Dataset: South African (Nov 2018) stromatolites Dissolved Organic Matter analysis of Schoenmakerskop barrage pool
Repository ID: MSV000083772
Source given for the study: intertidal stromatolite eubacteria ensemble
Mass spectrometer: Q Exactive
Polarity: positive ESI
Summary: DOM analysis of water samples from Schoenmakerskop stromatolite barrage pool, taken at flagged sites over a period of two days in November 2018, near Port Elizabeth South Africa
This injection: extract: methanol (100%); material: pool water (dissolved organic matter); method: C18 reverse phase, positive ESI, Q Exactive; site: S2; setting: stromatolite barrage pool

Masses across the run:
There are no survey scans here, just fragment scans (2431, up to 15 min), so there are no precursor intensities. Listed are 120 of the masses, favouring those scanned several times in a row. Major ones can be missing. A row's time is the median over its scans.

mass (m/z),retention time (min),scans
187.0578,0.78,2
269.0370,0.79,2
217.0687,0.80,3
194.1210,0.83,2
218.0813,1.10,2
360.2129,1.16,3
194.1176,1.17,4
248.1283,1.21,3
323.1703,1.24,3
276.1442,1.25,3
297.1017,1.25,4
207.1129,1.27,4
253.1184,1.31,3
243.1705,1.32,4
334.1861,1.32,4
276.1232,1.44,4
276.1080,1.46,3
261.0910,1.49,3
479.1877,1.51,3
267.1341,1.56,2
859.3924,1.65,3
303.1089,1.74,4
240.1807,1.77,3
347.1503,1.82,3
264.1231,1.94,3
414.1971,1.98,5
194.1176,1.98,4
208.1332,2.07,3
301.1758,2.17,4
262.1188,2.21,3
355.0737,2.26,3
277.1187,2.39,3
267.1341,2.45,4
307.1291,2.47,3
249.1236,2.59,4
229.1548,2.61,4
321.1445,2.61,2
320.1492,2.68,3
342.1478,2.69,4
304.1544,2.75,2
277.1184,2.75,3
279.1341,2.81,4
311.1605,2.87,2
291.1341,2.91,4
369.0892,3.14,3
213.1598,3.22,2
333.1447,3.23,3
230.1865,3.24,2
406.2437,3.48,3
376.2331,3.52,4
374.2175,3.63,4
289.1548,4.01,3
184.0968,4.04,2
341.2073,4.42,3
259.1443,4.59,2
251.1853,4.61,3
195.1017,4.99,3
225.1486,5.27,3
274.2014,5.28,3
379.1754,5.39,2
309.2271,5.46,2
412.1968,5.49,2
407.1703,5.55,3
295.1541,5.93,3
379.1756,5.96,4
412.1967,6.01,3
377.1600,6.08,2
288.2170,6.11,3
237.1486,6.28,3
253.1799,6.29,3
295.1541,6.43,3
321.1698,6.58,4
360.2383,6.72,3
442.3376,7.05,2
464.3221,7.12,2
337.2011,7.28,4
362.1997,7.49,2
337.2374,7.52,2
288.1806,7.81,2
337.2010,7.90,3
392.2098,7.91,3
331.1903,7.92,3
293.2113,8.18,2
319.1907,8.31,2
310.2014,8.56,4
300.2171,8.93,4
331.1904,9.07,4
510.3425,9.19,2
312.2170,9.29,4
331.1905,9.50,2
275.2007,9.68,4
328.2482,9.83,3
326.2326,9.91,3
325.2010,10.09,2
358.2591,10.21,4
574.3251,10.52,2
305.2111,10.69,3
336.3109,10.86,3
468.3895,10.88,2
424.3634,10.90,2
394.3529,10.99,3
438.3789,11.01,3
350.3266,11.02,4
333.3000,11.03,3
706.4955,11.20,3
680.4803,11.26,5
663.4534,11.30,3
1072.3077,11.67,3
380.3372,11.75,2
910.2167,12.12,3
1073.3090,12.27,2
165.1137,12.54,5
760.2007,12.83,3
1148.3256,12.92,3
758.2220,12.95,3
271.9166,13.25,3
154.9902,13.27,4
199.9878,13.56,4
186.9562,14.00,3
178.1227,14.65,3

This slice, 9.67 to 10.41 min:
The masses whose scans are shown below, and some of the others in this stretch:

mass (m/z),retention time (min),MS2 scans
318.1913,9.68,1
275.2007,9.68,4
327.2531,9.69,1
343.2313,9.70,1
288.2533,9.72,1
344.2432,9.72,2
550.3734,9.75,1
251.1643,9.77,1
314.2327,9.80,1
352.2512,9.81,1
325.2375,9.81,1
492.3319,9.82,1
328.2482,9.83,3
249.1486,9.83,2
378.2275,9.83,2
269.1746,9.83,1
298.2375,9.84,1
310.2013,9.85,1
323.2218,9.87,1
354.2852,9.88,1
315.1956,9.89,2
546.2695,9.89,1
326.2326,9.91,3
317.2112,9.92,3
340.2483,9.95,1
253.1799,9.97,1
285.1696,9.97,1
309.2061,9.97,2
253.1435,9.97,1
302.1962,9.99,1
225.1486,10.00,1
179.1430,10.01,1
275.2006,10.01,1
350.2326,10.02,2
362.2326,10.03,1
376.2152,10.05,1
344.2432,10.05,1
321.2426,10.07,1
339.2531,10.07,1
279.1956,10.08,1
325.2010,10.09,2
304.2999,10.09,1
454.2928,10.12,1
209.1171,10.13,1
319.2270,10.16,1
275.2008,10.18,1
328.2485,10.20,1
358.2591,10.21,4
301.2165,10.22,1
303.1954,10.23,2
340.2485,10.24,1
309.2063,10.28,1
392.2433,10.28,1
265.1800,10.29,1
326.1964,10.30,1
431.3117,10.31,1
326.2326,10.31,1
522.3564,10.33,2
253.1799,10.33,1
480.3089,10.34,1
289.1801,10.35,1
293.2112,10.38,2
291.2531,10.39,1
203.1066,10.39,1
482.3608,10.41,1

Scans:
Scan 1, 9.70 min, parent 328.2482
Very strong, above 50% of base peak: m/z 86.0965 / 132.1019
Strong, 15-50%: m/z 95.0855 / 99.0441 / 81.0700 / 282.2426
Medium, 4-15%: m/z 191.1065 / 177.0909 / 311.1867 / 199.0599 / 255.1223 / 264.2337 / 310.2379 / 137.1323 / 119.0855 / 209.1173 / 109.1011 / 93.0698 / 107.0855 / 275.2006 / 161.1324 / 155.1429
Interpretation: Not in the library, but it fragments like 3-hydroxydecanoyl leucine (CCCCCCCC(O)CC(=O)NC(CC(C)C)C(=O)O) offset by +26.0157 = +C2H2. That gives C18H33NO4 ([M+H]+). Treat the relationship as a lead only.
Peak assignments: m/z 81.0700 C6H9+; m/z 86.0965 C5H12N+; m/z 93.0698 C7H9+; m/z 95.0855 C7H11+; m/z 99.0441 C5H7O2+; m/z 107.0855 C8H11+; m/z 109.1011 C8H13+; m/z 119.0855 C9H11+; m/z 132.1019 C6H14NO2+; m/z 137.1323 C10H17+; m/z 161.1324 C12H17+; m/z 282.2426 C17H32NO2+; m/z 310.2379 C18H32NO3+

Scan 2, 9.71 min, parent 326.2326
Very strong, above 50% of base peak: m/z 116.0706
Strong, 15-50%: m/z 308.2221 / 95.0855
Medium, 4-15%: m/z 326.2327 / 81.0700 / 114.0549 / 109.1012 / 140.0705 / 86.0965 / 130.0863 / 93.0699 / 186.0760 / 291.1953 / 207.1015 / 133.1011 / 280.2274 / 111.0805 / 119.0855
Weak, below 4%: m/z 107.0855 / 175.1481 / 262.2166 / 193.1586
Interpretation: Ion C18H32NO4+, likely [M+H]+ of C18H31NO4; structure open. (p = 0.75). Likely class: Carboxylic acids and derivatives.
Peak assignments: m/z 81.0700 C6H9+; m/z 86.0965 C5H12N+; m/z 93.0699 C7H9+; m/z 95.0855 C7H11+; m/z 109.1012 C8H13+; m/z 111.0805 C7H11O+; m/z 114.0549 C5H8NO2+; m/z 116.0706 C5H10NO2+; m/z 119.0855 C9H11+; m/z 130.0863 C6H12NO2+; m/z 133.1011 C10H13+; m/z 140.0705 C7H10NO2+; m/z 186.0760 C8H12NO4+; m/z 280.2274 C17H30NO2+; m/z 291.1953 C18H27O3+; m/z 308.2221 C18H30NO3+; m/z 326.2327 C18H32NO4+ (precursor)

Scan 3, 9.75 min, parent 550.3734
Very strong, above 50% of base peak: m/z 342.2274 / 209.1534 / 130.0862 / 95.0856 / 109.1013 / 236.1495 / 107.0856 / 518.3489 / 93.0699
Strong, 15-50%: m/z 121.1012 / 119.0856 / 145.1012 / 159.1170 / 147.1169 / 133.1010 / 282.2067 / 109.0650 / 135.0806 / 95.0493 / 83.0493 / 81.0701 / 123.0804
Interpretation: Tentative composition C31H52NO7+. (p = 0.73).
Peak assignments: m/z 81.0701 C6H9+; m/z 83.0493 C5H7O+; m/z 93.0699 C7H9+; m/z 95.0493 C6H7O+; m/z 95.0856 C7H11+; m/z 107.0856 C8H11+; m/z 109.0650 C7H9O+; m/z 109.1013 C8H13+; m/z 119.0856 C9H11+; m/z 123.0804 C8H11O+; m/z 130.0862 C6H12NO2+; m/z 133.1010 C10H13+; m/z 135.0806 C9H11O+; m/z 145.1012 C11H13+; m/z 147.1169 C11H15+; m/z 159.1170 C12H15+; m/z 209.1534 C13H21O2+; m/z 236.1495 C10H22NO5+; m/z 282.2067 C16H28NO3+; m/z 342.2274 C18H32NO5+; m/z 518.3489 C30H48NO6+

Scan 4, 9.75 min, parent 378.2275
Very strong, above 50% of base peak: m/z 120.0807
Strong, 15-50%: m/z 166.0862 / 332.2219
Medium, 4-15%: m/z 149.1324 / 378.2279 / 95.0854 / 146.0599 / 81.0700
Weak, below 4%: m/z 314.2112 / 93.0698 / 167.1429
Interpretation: Ion C21H32NO5+, likely [M+H]+ of C21H31NO5; structure open. (p = 0.97). Likely class: Carboxylic acids and derivatives.
Peak assignments: m/z 81.0700 C6H9+; m/z 95.0854 C7H11+; m/z 120.0807 C8H10N+; m/z 146.0599 C9H8NO+; m/z 149.1324 C11H17+; m/z 166.0862 C9H12NO2+; m/z 332.2219 C20H30NO3+; m/z 378.2279 C21H32NO5+ (precursor)

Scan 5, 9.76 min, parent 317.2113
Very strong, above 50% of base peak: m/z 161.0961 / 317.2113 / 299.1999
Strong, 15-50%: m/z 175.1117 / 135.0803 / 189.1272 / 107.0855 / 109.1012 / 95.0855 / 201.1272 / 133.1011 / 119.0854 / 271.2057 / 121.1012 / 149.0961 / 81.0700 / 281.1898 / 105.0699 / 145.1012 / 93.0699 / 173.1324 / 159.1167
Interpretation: The ion is C20H29O3+. (p = 1.00).
Peak assignments: m/z 81.0700 C6H9+; m/z 93.0699 C7H9+; m/z 95.0855 C7H11+; m/z 105.0699 C8H9+; m/z 107.0855 C8H11+; m/z 109.1012 C8H13+; m/z 119.0854 C9H11+; m/z 133.1011 C10H13+; m/z 135.0803 C9H11O+; m/z 145.1012 C11H13+; m/z 149.0961 C10H13O+; m/z 159.1167 C12H15+; m/z 161.0961 C11H13O+; m/z 173.1324 C13H17+; m/z 175.1117 C12H15O+; m/z 189.1272 C13H17O+; m/z 201.1272 C14H17O+; m/z 271.2057 C19H27O+; m/z 281.1898 C20H25O+; m/z 299.1999 C20H27O2+; m/z 317.2113 C20H29O3+ (precursor)

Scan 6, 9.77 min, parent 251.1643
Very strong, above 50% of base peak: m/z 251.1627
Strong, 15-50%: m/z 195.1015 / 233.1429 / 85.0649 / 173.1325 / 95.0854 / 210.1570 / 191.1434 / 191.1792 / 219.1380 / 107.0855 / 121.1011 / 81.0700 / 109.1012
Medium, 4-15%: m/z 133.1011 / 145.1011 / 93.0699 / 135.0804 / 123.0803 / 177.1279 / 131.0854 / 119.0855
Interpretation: Ion C15H23O3+, likely [M+H]+ of C15H22O3; structure open. (p = 0.92).
Peak assignments: m/z 81.0700 C6H9+; m/z 85.0649 C5H9O+; m/z 93.0699 C7H9+; m/z 95.0854 C7H11+; m/z 107.0855 C8H11+; m/z 109.1012 C8H13+; m/z 119.0855 C9H11+; m/z 123.0803 C8H11O+; m/z 131.0854 C10H11+; m/z 133.1011 C10H13+; m/z 135.0804 C9H11O+; m/z 145.1011 C11H13+; m/z 173.1325 C13H17+; m/z 177.1279 C12H17O+; m/z 191.1434 C13H19O+; m/z 195.1015 C11H15O3+; m/z 219.1380 C14H19O2+; m/z 251.1627 C15H23O3+ (precursor)

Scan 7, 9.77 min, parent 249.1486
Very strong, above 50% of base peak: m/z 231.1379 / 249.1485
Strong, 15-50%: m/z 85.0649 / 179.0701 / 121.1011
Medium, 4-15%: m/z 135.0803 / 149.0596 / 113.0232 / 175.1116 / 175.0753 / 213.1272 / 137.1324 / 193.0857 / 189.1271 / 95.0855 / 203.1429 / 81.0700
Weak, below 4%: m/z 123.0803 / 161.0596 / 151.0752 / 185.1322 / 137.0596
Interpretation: Ion C15H21O3+, likely [M+H]+ of C15H20O3; structure open. (p = 0.89).
Peak assignments: m/z 81.0700 C6H9+; m/z 85.0649 C5H9O+; m/z 95.0855 C7H11+; m/z 113.0232 C5H5O3+; m/z 135.0803 C9H11O+; m/z 137.1324 C10H17+; m/z 149.0596 C9H9O2+; m/z 175.0753 C11H11O2+; m/z 175.1116 C12H15O+; m/z 179.0701 C10H11O3+; m/z 189.1271 C13H17O+; m/z 193.0857 C11H13O3+; m/z 203.1429 C14H19O+; m/z 213.1272 C15H17O+; m/z 231.1379 C15H19O2+; m/z 249.1485 C15H21O3+ (precursor)

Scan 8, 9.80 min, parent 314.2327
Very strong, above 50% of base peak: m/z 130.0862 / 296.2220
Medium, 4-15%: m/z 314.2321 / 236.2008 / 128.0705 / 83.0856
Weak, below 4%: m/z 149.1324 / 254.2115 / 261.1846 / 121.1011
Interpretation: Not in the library, but it fragments like 3-hydroxyundecanoyl proline (CCCCCCCCC(O)CC(=O)N1CCCC1C(=O)O) offset by +14.0157 = +CH2. Formula C17H31NO4, [M+H]+. Treat the relationship as a lead only.
Peak assignments: m/z 83.0856 C6H11+; m/z 128.0705 C6H10NO2+; m/z 130.0862 C6H12NO2+; m/z 149.1324 C11H17+; m/z 236.2008 C15H26NO+; m/z 254.2115 C15H28NO2+; m/z 296.2220 C17H30NO3+; m/z 314.2321 C17H32NO4+ (precursor)

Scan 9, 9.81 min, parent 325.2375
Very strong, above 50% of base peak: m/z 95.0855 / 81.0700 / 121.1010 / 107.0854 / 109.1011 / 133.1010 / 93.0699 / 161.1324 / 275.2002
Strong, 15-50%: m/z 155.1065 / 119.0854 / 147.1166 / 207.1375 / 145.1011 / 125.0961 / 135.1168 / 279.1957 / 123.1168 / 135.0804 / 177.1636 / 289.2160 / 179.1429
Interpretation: The ion is C19H33O4+. (p = 1.00).
Peak assignments: m/z 81.0700 C6H9+; m/z 93.0699 C7H9+; m/z 95.0855 C7H11+; m/z 107.0854 C8H11+; m/z 109.1011 C8H13+; m/z 119.0854 C9H11+; m/z 123.1168 C9H15+; m/z 125.0961 C8H13O+; m/z 133.1010 C10H13+; m/z 135.0804 C9H11O+; m/z 135.1168 C10H15+; m/z 145.1011 C11H13+; m/z 147.1166 C11H15+; m/z 155.1065 C9H15O2+; m/z 161.1324 C12H17+; m/z 177.1636 C13H21+; m/z 179.1429 C12H19O+; m/z 207.1375 C13H19O2+; m/z 275.2002 C18H27O2+; m/z 279.1957 C17H27O3+; m/z 289.2160 C19H29O2+

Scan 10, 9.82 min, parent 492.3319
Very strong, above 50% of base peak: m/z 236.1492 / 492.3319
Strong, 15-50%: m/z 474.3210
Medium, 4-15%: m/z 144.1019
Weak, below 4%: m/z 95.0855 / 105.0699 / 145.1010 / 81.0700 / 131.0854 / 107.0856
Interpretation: lyso-DGTS or lyso-DGTA betaine lipid; LDGTS 18:5; C28H45NO6; [M+H]+. Double-bond position and branching are not determined.
Peak assignments: m/z 144.1019 C7H14NO2+; m/z 236.1492 C10H22NO5+; m/z 474.3210 C28H44NO5+; m/z 492.3319 C28H46NO6+ (precursor)

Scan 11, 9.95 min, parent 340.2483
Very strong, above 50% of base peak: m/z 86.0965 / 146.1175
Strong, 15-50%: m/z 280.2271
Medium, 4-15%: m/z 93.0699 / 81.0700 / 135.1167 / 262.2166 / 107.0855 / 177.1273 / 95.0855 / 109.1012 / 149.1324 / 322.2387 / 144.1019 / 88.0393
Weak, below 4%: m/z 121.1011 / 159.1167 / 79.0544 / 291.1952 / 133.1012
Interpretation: Ion C19H34NO4+, likely [M+H]+ of C19H33NO4; structure open. (p = 0.83). Likely class: Carboxylic acids and derivatives.
Peak assignments: m/z 81.0700 C6H9+; m/z 86.0965 C5H12N+; m/z 88.0393 C3H6NO2+; m/z 93.0699 C7H9+; m/z 95.0855 C7H11+; m/z 107.0855 C8H11+; m/z 109.1012 C8H13+; m/z 135.1167 C10H15+; m/z 144.1019 C7H14NO2+; m/z 146.1175 C7H16NO2+; m/z 149.1324 C11H17+; m/z 177.1273 C12H17O+; m/z 262.2166 C17H28NO+; m/z 280.2271 C17H30NO2+

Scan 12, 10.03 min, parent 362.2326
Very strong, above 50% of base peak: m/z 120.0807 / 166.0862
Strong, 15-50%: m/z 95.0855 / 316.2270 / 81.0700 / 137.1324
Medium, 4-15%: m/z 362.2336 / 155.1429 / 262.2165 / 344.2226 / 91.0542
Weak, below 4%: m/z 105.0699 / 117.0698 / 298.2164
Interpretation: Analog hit: FA 16:1;O amide of phenylalanine | [M+H]+ | delta -56.0626 | -C4H8. Ion C21H32NO4+, neutral C21H31NO4. Most simply C4H8 fewer (shorter chain), position undetermined. The link is tentative.
Peak assignments: m/z 81.0700 C6H9+; m/z 91.0542 C7H7+; m/z 95.0855 C7H11+; m/z 105.0699 C8H9+; m/z 120.0807 C8H10N+; m/z 166.0862 C9H12NO2+; m/z 298.2164 C20H28NO+; m/z 316.2270 C20H30NO2+; m/z 344.2226 C21H30NO3+; m/z 362.2336 C21H32NO4+ (precursor)

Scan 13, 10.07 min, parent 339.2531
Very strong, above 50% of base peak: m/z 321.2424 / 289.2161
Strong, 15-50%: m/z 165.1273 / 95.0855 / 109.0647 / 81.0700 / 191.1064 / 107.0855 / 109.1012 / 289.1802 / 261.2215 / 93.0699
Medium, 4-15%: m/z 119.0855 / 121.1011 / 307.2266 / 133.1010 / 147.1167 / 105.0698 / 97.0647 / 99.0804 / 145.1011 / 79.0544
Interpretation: The ion is C20H35O4+. (p = 1.00).
Peak assignments: m/z 79.0544 C6H7+; m/z 81.0700 C6H9+; m/z 93.0699 C7H9+; m/z 95.0855 C7H11+; m/z 97.0647 C6H9O+; m/z 99.0804 C6H11O+; m/z 105.0698 C8H9+; m/z 107.0855 C8H11+; m/z 109.0647 C7H9O+; m/z 109.1012 C8H13+; m/z 119.0855 C9H11+; m/z 133.1010 C10H13+; m/z 145.1011 C11H13+; m/z 147.1167 C11H15+; m/z 165.1273 C11H17O+; m/z 261.2215 C18H29O+; m/z 289.2161 C19H29O2+; m/z 307.2266 C19H31O3+; m/z 321.2424 C20H33O3+

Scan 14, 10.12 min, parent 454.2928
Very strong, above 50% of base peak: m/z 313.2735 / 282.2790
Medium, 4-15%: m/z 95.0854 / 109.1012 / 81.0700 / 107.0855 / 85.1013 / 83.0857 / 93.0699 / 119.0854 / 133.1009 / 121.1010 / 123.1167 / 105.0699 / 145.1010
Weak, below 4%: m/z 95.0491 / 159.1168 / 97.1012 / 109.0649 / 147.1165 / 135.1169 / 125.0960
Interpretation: LPE 16:0, C21H44NO7P, [M+H]+; lysophosphatidylethanolamine by its class-specific fragments.
Peak assignments: m/z 81.0700 C6H9+; m/z 83.0857 C6H11+; m/z 85.1013 C6H13+; m/z 93.0699 C7H9+; m/z 95.0854 C7H11+; m/z 105.0699 C8H9+; m/z 107.0855 C8H11+; m/z 109.1012 C8H13+; m/z 119.0854 C9H11+; m/z 123.1167 C9H15+; m/z 133.1009 C10H13+; m/z 145.1010 C11H13+; m/z 282.2790 C18H36NO+; m/z 313.2735 C19H37O3+

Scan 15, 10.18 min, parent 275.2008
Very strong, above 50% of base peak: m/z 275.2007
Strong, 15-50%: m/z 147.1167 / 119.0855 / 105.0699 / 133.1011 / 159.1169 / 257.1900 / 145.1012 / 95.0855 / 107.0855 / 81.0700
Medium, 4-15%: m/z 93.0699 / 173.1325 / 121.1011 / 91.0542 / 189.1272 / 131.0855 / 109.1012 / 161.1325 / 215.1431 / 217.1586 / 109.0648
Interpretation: The ion is C18H27O2+. (p = 1.00). Likely class: Fatty Acyls.
Peak assignments: m/z 81.0700 C6H9+; m/z 91.0542 C7H7+; m/z 93.0699 C7H9+; m/z 95.0855 C7H11+; m/z 105.0699 C8H9+; m/z 107.0855 C8H11+; m/z 109.0648 C7H9O+; m/z 109.1012 C8H13+; m/z 119.0855 C9H11+; m/z 131.0855 C10H11+; m/z 133.1011 C10H13+; m/z 145.1012 C11H13+; m/z 147.1167 C11H15+; m/z 159.1169 C12H15+; m/z 161.1325 C12H17+; m/z 173.1325 C13H17+; m/z 189.1272 C13H17O+; m/z 215.1431 C15H19O+; m/z 217.1586 C15H21O+; m/z 257.1900 C18H25O+; m/z 275.2007 C18H27O2+ (precursor)

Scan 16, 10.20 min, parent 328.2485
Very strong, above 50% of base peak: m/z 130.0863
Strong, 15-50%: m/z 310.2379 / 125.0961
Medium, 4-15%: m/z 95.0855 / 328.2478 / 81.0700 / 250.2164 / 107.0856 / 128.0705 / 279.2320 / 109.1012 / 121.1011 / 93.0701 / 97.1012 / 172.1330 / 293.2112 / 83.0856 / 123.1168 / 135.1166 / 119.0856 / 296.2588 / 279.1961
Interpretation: The ion is C18H34NO4+. (p = 1.00).
Peak assignments: m/z 81.0700 C6H9+; m/z 83.0856 C6H11+; m/z 93.0701 C7H9+; m/z 95.0855 C7H11+; m/z 97.1012 C7H13+; m/z 107.0856 C8H11+; m/z 109.1012 C8H13+; m/z 119.0856 C9H11+; m/z 123.1168 C9H15+; m/z 125.0961 C8H13O+; m/z 135.1166 C10H15+; m/z 172.1330 C9H18NO2+; m/z 250.2164 C16H28NO+; m/z 279.1961 C17H27O3+; m/z 293.2112 C18H29O3+; m/z 310.2379 C18H32NO3+; m/z 328.2478 C18H34NO4+ (precursor)

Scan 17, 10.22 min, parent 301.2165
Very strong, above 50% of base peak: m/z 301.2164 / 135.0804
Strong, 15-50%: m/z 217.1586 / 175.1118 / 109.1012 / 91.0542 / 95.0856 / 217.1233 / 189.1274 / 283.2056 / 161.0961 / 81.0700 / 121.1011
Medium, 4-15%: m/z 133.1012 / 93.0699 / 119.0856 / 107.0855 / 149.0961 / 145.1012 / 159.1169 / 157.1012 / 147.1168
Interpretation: The ion is C20H29O2+. (p = 1.00).
Peak assignments: m/z 81.0700 C6H9+; m/z 91.0542 C7H7+; m/z 93.0699 C7H9+; m/z 95.0856 C7H11+; m/z 107.0855 C8H11+; m/z 109.1012 C8H13+; m/z 119.0856 C9H11+; m/z 133.1012 C10H13+; m/z 135.0804 C9H11O+; m/z 145.1012 C11H13+; m/z 147.1168 C11H15+; m/z 149.0961 C10H13O+; m/z 157.1012 C12H13+; m/z 159.1169 C12H15+; m/z 161.0961 C11H13O+; m/z 175.1118 C12H15O+; m/z 189.1274 C13H17O+; m/z 217.1586 C15H21O+; m/z 283.2056 C20H27O+; m/z 301.2164 C20H29O2+ (precursor)

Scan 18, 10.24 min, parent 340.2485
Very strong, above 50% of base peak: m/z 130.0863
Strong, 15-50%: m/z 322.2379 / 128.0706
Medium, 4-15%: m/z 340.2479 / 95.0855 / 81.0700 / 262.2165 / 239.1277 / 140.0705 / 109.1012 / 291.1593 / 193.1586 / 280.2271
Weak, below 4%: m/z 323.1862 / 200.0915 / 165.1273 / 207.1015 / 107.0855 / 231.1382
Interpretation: Ion C19H34NO4+, likely [M+H]+ of C19H33NO4; structure open. (p = 0.83). Likely class: Carboxylic acids and derivatives.
Peak assignments: m/z 81.0700 C6H9+; m/z 95.0855 C7H11+; m/z 109.1012 C8H13+; m/z 128.0706 C6H10NO2+; m/z 130.0863 C6H12NO2+; m/z 140.0705 C7H10NO2+; m/z 193.1586 C13H21O+; m/z 239.1277 C13H19O4+; m/z 262.2165 C17H28NO+; m/z 280.2271 C17H30NO2+; m/z 322.2379 C19H32NO3+; m/z 340.2479 C19H34NO4+ (precursor)

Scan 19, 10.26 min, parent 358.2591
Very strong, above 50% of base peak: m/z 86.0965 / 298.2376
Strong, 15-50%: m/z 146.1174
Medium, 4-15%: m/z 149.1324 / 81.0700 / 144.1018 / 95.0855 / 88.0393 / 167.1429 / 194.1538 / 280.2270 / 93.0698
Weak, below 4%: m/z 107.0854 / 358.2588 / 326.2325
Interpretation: The ion is C19H36NO5+. (p = 0.95). Likely class: Carboxylic acids and derivatives.
Peak assignments: m/z 81.0700 C6H9+; m/z 86.0965 C5H12N+; m/z 88.0393 C3H6NO2+; m/z 93.0698 C7H9+; m/z 95.0855 C7H11+; m/z 144.1018 C7H14NO2+; m/z 146.1174 C7H16NO2+; m/z 149.1324 C11H17+; m/z 167.1429 C11H19O+; m/z 194.1538 C12H20NO+; m/z 280.2270 C17H30NO2+; m/z 298.2376 C17H32NO3+; m/z 358.2588 C19H36NO5+ (precursor)

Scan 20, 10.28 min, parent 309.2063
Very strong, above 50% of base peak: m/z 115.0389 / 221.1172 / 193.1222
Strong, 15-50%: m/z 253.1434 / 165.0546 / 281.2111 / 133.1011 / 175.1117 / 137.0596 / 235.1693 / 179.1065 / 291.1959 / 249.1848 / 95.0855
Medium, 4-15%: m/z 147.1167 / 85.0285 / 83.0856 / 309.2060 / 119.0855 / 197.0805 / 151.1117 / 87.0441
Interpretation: The ion is C18H29O4+. (p = 1.00).
Peak assignments: m/z 83.0856 C6H11+; m/z 85.0285 C4H5O2+; m/z 87.0441 C4H7O2+; m/z 95.0855 C7H11+; m/z 115.0389 C5H7O3+; m/z 119.0855 C9H11+; m/z 133.1011 C10H13+; m/z 137.0596 C8H9O2+; m/z 147.1167 C11H15+; m/z 151.1117 C10H15O+; m/z 165.0546 C9H9O3+; m/z 175.1117 C12H15O+; m/z 179.1065 C11H15O2+; m/z 193.1222 C12H17O2+; m/z 197.0805 C10H13O4+; m/z 221.1172 C13H17O3+; m/z 235.1693 C15H23O2+; m/z 249.1848 C16H25O2+; m/z 253.1434 C14H21O4+; m/z 281.2111 C17H29O3+; m/z 291.1959 C18H27O3+; m/z 309.2060 C18H29O4+ (precursor)

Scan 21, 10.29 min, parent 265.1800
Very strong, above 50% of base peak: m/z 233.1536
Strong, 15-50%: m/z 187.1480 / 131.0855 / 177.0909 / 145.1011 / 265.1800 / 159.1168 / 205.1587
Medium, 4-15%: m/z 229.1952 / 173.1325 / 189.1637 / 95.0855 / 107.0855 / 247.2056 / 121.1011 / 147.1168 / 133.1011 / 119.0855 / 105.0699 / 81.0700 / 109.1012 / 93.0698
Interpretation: The ion is C16H25O3+. (p = 1.00).
Peak assignments: m/z 81.0700 C6H9+; m/z 93.0698 C7H9+; m/z 95.0855 C7H11+; m/z 105.0699 C8H9+; m/z 107.0855 C8H11+; m/z 109.1012 C8H13+; m/z 119.0855 C9H11+; m/z 131.0855 C10H11+; m/z 133.1011 C10H13+; m/z 145.1011 C11H13+; m/z 147.1168 C11H15+; m/z 159.1168 C12H15+; m/z 173.1325 C13H17+; m/z 177.0909 C11H13O2+; m/z 187.1480 C14H19+; m/z 189.1637 C14H21+; m/z 205.1587 C14H21O+; m/z 233.1536 C15H21O2+; m/z 265.1800 C16H25O3+ (precursor)

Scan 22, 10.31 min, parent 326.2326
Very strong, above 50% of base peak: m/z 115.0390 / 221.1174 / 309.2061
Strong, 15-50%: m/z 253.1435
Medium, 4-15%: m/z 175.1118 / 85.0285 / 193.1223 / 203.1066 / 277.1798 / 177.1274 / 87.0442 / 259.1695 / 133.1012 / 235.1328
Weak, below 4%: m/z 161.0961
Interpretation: Tentative composition C18H32NO4+. (p = 0.82).
Peak assignments: m/z 85.0285 C4H5O2+; m/z 87.0442 C4H7O2+; m/z 115.0390 C5H7O3+; m/z 133.1012 C10H13+; m/z 175.1118 C12H15O+; m/z 177.1274 C12H17O+; m/z 193.1223 C12H17O2+; m/z 253.1435 C14H21O4+; m/z 259.1695 C17H23O2+; m/z 277.1798 C17H25O3+; m/z 309.2061 C18H29O4+

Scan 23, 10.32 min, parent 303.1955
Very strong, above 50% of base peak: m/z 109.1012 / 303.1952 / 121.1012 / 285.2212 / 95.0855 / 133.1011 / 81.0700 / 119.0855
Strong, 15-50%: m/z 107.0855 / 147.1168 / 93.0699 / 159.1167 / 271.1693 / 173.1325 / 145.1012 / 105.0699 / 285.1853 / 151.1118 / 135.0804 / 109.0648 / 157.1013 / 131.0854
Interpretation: The ion is C19H27O3+. (p = 1.00).
Peak assignments: m/z 81.0700 C6H9+; m/z 93.0699 C7H9+; m/z 95.0855 C7H11+; m/z 105.0699 C8H9+; m/z 107.0855 C8H11+; m/z 109.0648 C7H9O+; m/z 109.1012 C8H13+; m/z 119.0855 C9H11+; m/z 131.0854 C10H11+; m/z 133.1011 C10H13+; m/z 135.0804 C9H11O+; m/z 145.1012 C11H13+; m/z 147.1168 C11H15+; m/z 151.1118 C10H15O+; m/z 157.1013 C12H13+; m/z 159.1167 C12H15+; m/z 173.1325 C13H17+; m/z 271.1693 C18H23O2+; m/z 285.1853 C19H25O2+; m/z 303.1952 C19H27O3+ (precursor)

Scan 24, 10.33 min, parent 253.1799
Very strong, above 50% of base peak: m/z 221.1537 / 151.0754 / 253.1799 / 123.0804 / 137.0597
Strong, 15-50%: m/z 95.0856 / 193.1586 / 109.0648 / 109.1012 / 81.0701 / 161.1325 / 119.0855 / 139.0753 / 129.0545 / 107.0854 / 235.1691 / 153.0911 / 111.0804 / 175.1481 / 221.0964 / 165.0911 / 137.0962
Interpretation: The ion is C15H25O3+. (p = 1.00).
Peak assignments: m/z 81.0701 C6H9+; m/z 95.0856 C7H11+; m/z 107.0854 C8H11+; m/z 109.0648 C7H9O+; m/z 109.1012 C8H13+; m/z 111.0804 C7H11O+; m/z 119.0855 C9H11+; m/z 123.0804 C8H11O+; m/z 129.0545 C6H9O3+; m/z 137.0597 C8H9O2+; m/z 137.0962 C9H13O+; m/z 139.0753 C8H11O2+; m/z 151.0754 C9H11O2+; m/z 153.0911 C9H13O2+; m/z 161.1325 C12H17+; m/z 165.0911 C10H13O2+; m/z 175.1481 C13H19+; m/z 193.1586 C13H21O+; m/z 221.1537 C14H21O2+; m/z 235.1691 C15H23O2+; m/z 253.1799 C15H25O3+ (precursor)

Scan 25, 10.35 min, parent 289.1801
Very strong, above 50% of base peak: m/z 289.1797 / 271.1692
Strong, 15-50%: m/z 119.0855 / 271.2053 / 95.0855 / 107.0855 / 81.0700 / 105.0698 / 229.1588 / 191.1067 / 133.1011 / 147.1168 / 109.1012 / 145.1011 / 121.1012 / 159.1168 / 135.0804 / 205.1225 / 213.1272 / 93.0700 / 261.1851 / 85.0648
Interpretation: The ion is C18H25O3+. (p = 0.99).
Peak assignments: m/z 81.0700 C6H9+; m/z 85.0648 C5H9O+; m/z 93.0700 C7H9+; m/z 95.0855 C7H11+; m/z 105.0698 C8H9+; m/z 107.0855 C8H11+; m/z 109.1012 C8H13+; m/z 119.0855 C9H11+; m/z 133.1011 C10H13+; m/z 135.0804 C9H11O+; m/z 145.1011 C11H13+; m/z 147.1168 C11H15+; m/z 159.1168 C12H15+; m/z 191.1067 C12H15O2+; m/z 205.1225 C13H17O2+; m/z 213.1272 C15H17O+; m/z 229.1588 C16H21O+; m/z 261.1851 C17H25O2+; m/z 271.1692 C18H23O2+; m/z 289.1797 C18H25O3+ (precursor)

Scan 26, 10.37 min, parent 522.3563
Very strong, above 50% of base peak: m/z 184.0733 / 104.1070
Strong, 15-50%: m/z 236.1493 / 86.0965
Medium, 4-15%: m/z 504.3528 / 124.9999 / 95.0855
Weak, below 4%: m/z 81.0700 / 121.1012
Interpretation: Level 3: LPC 18:1 | C26H52NO7P | [M+H]+. Double-bond position and branching are not determined.
Peak assignments: m/z 86.0965 C5H12N+; m/z 95.0855 C7H11+; m/z 104.1070 C5H14NO+; m/z 124.9999 C2H6O4P+; m/z 184.0733 C5H15NO4P+

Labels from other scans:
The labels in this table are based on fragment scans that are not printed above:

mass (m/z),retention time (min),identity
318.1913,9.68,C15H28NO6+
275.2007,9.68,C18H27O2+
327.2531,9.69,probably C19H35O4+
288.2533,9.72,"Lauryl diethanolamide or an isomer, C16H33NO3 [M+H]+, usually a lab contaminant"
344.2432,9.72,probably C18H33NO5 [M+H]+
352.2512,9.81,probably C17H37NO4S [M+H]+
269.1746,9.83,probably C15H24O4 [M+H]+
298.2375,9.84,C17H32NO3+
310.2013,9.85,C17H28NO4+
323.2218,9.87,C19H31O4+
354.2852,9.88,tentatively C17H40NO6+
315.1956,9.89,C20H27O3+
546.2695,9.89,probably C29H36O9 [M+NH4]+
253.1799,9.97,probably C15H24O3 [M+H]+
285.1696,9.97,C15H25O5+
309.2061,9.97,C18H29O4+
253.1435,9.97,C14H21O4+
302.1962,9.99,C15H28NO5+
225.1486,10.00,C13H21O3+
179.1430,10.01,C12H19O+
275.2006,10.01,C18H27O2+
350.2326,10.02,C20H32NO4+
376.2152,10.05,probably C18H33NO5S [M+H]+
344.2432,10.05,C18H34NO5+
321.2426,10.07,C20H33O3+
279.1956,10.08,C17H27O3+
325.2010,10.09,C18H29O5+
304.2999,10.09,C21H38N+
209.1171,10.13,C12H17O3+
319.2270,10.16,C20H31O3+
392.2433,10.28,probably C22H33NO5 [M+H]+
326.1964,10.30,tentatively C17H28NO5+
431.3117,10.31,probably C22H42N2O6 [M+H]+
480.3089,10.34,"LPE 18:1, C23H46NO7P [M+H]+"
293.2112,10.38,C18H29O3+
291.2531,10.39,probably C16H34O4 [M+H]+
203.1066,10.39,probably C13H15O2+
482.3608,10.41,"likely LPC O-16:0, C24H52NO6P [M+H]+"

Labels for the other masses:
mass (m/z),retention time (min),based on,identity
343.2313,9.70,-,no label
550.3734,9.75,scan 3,tentatively C31H52NO7+
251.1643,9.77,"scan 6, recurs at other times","probably C15H22O3 [M+H]+ (perhaps background, or a peak's tail)"
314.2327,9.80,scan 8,probably C17H31NO4 [M+H]+
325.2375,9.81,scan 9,C19H33O4+
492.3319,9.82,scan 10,"LDGTS 18:5, C28H45NO6 [M+H]+"
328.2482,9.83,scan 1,probably C18H33NO4 [M+H]+
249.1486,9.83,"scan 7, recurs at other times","probably C15H20O3 [M+H]+ (perhaps background, or a peak's tail)"
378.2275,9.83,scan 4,probably C21H31NO5 [M+H]+
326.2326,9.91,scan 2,probably C18H31NO4 [M+H]+
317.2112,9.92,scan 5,C20H29O3+
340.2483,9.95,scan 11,probably C19H33NO4 [M+H]+
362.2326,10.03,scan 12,probably C21H31NO4 [M+H]+
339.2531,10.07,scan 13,C20H35O4+
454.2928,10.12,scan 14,"LPE 16:0, C21H44NO7P [M+H]+"
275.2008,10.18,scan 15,C18H27O2+
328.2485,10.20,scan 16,C18H34NO4+
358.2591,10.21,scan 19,C19H36NO5+
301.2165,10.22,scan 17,C20H29O2+
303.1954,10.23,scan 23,C19H27O3+
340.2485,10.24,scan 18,probably C19H33NO4 [M+H]+
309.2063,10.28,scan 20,C18H29O4+
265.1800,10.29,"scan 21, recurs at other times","C16H25O3+ (perhaps background, or a peak's tail)"
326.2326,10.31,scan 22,tentatively C18H32NO4+
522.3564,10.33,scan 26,"LPC 18:1, C26H52NO7P [M+H]+"
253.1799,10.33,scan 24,C15H25O3+
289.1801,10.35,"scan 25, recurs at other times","C18H25O3+ (perhaps background, or a peak's tail)"